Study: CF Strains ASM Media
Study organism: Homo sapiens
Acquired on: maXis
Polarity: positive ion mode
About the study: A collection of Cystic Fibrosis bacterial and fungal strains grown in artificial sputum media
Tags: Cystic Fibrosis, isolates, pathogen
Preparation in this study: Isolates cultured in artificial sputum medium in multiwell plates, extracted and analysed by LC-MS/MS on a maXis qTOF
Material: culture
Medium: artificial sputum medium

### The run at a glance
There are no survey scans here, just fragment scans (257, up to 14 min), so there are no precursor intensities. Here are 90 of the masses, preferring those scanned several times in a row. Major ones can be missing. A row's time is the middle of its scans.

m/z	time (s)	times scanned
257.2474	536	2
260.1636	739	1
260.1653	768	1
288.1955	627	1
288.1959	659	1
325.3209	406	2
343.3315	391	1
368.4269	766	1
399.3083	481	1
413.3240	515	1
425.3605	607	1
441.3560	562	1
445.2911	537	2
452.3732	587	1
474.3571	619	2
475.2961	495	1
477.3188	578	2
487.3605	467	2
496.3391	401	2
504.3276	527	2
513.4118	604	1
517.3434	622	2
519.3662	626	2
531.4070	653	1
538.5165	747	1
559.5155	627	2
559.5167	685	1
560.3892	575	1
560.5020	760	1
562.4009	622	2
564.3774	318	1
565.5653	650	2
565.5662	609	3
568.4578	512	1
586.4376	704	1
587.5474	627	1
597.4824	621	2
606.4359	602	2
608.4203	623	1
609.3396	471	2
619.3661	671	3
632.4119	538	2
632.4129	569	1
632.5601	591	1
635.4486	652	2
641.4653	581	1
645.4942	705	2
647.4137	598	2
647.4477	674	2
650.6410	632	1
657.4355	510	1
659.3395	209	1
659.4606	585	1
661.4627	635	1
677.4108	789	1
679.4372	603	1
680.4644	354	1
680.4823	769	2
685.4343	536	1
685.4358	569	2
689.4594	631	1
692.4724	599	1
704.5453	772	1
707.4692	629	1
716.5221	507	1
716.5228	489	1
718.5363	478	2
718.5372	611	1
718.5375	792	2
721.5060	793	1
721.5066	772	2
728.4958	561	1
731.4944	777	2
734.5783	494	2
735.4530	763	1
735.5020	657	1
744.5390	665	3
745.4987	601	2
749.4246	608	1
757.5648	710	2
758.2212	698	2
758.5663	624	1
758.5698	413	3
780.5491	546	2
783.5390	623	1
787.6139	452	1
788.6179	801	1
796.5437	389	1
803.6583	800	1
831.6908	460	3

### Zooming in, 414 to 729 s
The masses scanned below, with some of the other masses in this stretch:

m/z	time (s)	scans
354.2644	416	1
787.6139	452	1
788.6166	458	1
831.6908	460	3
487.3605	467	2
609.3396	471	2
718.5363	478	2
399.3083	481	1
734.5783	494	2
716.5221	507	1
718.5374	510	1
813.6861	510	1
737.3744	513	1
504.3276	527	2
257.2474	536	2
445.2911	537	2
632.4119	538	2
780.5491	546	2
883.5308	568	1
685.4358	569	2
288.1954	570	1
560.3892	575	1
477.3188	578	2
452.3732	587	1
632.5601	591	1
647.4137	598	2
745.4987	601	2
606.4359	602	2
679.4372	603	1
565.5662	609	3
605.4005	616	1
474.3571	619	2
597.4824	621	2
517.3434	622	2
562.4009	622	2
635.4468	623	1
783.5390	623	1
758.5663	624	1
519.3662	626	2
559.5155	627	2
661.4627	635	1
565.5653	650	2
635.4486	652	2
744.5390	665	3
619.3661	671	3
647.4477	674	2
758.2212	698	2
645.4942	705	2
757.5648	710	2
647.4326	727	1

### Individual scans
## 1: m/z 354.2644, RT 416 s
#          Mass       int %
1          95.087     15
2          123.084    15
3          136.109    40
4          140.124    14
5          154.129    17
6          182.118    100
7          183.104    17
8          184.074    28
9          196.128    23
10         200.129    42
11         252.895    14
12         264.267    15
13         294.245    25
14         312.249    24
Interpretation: Likely formula C20H35NO4 ([M+H]+, ion C20H36NO4+). Much of the strong signal is not assigned to this ion.

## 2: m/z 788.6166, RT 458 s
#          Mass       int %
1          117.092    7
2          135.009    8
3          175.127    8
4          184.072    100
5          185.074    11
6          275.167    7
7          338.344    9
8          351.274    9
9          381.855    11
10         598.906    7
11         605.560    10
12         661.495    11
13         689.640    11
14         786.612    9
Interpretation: Lipid: PC 36:1 (C44H86NO8P, [M+H]+). Sum composition; the individual chains are not resolved.
Assigned peaks: m/z 117.092 C6H13O2+; m/z 184.072 C5H15NO4P+; m/z 338.344 C22H44NO+; m/z 605.560 C36H78O4P+

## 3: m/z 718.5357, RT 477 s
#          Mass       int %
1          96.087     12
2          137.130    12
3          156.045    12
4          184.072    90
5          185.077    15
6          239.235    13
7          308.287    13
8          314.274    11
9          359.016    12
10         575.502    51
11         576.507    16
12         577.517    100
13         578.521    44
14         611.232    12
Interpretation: Ion formula C39H77NO8P+; adduct and structure open. Likely class: Glycerophospholipids.
Assigned peaks: m/z 156.045 C10H6NO+; m/z 184.072 C5H15NO4P+; m/z 575.502 C37H67O4+; m/z 577.517 C37H69O4+

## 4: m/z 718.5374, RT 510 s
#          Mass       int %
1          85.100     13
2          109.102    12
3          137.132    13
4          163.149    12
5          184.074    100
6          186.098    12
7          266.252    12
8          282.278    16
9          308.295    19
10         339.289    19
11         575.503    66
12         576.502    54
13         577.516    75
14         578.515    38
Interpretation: Ion formula C39H77NO8P+; adduct and structure open. Likely class: Glycerophospholipids.
Assigned peaks: m/z 109.102 C8H13+; m/z 137.132 C10H17+; m/z 163.149 C12H19+; m/z 282.278 C18H36NO+; m/z 308.295 C20H38NO+; m/z 339.289 C21H39O3+; m/z 575.503 C37H67O4+; m/z 577.516 C37H69O4+; m/z 578.515 C36H68NO4+

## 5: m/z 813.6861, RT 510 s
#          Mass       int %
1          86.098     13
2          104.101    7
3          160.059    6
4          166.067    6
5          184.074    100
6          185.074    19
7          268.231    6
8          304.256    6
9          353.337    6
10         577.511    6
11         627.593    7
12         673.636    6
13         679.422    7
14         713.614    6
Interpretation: sphingomyelin; SM 42:2;O2; C47H93N2O6P; [M+H]+.
Assigned peaks: m/z 184.074 C5H15NO4P+

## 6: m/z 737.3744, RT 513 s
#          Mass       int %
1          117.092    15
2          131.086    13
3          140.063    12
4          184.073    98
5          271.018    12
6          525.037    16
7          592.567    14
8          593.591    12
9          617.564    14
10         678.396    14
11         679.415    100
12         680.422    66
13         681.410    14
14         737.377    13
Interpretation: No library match. No formula scored well. Fragments with one fitting formula: 131.086 C10H11+, 117.092 C6H13O2+.

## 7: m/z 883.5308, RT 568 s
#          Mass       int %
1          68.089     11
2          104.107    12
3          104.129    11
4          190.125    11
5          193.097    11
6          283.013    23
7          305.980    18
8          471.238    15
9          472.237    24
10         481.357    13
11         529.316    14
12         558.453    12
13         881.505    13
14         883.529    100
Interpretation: Best ion formula, uncertain: C45H81NaO13P+.

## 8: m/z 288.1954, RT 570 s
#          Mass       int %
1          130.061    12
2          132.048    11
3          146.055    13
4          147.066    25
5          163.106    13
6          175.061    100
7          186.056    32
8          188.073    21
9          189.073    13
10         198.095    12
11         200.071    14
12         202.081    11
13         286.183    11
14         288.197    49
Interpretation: Ion formula C18H26NO2+; adduct and structure open. Much of the strong signal is not assigned to this ion.

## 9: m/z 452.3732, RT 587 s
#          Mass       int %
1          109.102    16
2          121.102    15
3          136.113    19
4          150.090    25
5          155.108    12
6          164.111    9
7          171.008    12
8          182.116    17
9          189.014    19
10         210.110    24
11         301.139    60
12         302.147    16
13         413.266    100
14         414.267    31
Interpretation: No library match. No formula scored well. Fragments with one fitting formula: 155.108 C9H15O2+, 136.113 C9H14N+, 121.102 C9H13+, 109.102 C8H13+.

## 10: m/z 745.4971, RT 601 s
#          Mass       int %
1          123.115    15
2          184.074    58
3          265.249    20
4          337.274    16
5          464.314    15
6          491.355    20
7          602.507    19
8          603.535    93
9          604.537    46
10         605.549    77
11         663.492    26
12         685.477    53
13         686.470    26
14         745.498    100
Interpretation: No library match. No formula scored well. Neutral losses: C2H4O2 to 685.477.

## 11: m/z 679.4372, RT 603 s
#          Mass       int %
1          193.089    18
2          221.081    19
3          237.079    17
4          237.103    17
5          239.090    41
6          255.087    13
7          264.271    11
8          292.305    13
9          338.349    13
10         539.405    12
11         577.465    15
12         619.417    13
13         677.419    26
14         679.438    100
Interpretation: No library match. No formula scored well. Neutral losses: C2H4O2 to 619.417.

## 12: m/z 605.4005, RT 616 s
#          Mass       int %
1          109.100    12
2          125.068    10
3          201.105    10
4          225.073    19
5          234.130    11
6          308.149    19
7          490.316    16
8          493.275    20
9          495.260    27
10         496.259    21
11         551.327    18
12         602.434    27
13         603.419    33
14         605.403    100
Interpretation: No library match. No formula scored well.

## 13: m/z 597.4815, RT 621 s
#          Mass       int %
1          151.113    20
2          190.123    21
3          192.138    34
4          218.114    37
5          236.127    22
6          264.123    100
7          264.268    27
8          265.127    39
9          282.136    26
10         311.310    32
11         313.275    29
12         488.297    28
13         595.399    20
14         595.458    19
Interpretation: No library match. No formula scored well. Fragments with one fitting formula: 151.113 C10H15O+.

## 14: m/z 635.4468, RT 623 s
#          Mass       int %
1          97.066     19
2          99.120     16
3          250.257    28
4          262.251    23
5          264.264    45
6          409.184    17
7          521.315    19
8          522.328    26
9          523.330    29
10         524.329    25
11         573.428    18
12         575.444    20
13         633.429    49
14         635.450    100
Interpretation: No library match. No formula scored well.

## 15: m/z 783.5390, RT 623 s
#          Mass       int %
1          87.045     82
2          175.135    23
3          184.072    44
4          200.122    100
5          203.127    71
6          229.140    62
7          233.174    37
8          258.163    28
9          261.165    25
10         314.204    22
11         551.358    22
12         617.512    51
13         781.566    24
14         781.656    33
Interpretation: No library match. No formula scored well. Fragments with one fitting formula: 87.045 C4H7O2+.

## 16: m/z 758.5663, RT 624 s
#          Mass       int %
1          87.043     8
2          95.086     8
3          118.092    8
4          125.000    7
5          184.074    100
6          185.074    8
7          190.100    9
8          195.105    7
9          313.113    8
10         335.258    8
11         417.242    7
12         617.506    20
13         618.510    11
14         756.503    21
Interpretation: [M+H]+ of PC 34:2, C42H80NO8P (rule-based lipid annotation).
Assigned peaks: m/z 87.043 C4H7O2+; m/z 95.086 C7H11+; m/z 125.000 C2H6O4P+; m/z 184.074 C5H15NO4P+; m/z 335.258 C21H35O3+; m/z 417.242 C21H38O6P+; m/z 617.506 C39H70O3P+; m/z 618.510 C38H68NO5+

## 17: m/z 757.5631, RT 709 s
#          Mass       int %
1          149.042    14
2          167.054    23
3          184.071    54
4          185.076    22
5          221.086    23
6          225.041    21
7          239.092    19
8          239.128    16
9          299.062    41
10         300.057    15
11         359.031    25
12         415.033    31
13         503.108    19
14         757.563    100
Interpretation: Best ion formula, uncertain: C45H78N2O5P+. A better scan would help confirm this.

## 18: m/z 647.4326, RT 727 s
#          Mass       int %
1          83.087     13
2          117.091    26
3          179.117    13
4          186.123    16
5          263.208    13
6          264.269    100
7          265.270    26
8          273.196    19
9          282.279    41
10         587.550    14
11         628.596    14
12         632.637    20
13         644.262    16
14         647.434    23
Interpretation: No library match. No formula scored well.

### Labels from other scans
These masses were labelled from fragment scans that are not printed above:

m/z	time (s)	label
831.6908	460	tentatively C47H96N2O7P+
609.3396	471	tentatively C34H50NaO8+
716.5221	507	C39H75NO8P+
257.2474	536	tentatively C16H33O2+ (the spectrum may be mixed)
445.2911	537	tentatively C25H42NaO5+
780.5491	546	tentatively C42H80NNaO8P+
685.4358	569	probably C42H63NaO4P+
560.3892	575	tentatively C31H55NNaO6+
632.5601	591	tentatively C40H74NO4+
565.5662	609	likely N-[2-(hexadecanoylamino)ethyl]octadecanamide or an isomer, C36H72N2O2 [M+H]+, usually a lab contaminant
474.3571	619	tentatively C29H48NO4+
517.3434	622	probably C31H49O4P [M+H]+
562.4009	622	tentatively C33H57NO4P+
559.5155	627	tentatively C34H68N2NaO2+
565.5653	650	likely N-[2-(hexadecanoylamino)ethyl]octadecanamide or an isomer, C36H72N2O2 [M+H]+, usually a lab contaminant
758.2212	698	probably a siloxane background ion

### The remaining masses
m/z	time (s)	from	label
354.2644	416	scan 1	probably C20H35NO4 [M+H]+ (the spectrum may be mixed)
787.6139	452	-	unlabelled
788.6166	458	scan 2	PC 36:1, C44H86NO8P [M+H]+
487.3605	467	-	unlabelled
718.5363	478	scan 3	C39H77NO8P+
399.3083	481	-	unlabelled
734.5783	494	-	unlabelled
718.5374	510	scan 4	C39H77NO8P+
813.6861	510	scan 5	SM 42:2;O2, C47H93N2O6P [M+H]+
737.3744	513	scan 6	unlabelled
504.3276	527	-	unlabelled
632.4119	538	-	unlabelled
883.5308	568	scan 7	tentatively C45H81NaO13P+
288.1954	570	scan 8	probably C18H26NO2+ (the spectrum may be mixed)
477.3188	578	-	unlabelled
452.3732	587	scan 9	unlabelled
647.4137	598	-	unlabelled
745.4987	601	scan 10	unlabelled
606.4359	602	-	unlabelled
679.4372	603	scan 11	unlabelled
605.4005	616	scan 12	unlabelled
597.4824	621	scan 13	unlabelled
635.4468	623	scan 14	unlabelled
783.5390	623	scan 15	unlabelled
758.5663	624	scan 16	PC 34:2, C42H80NO8P [M+H]+
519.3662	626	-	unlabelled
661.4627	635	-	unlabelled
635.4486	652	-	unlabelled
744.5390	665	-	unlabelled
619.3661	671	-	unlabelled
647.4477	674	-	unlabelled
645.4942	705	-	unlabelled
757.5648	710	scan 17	tentatively C45H78N2O5P+
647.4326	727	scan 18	unlabelled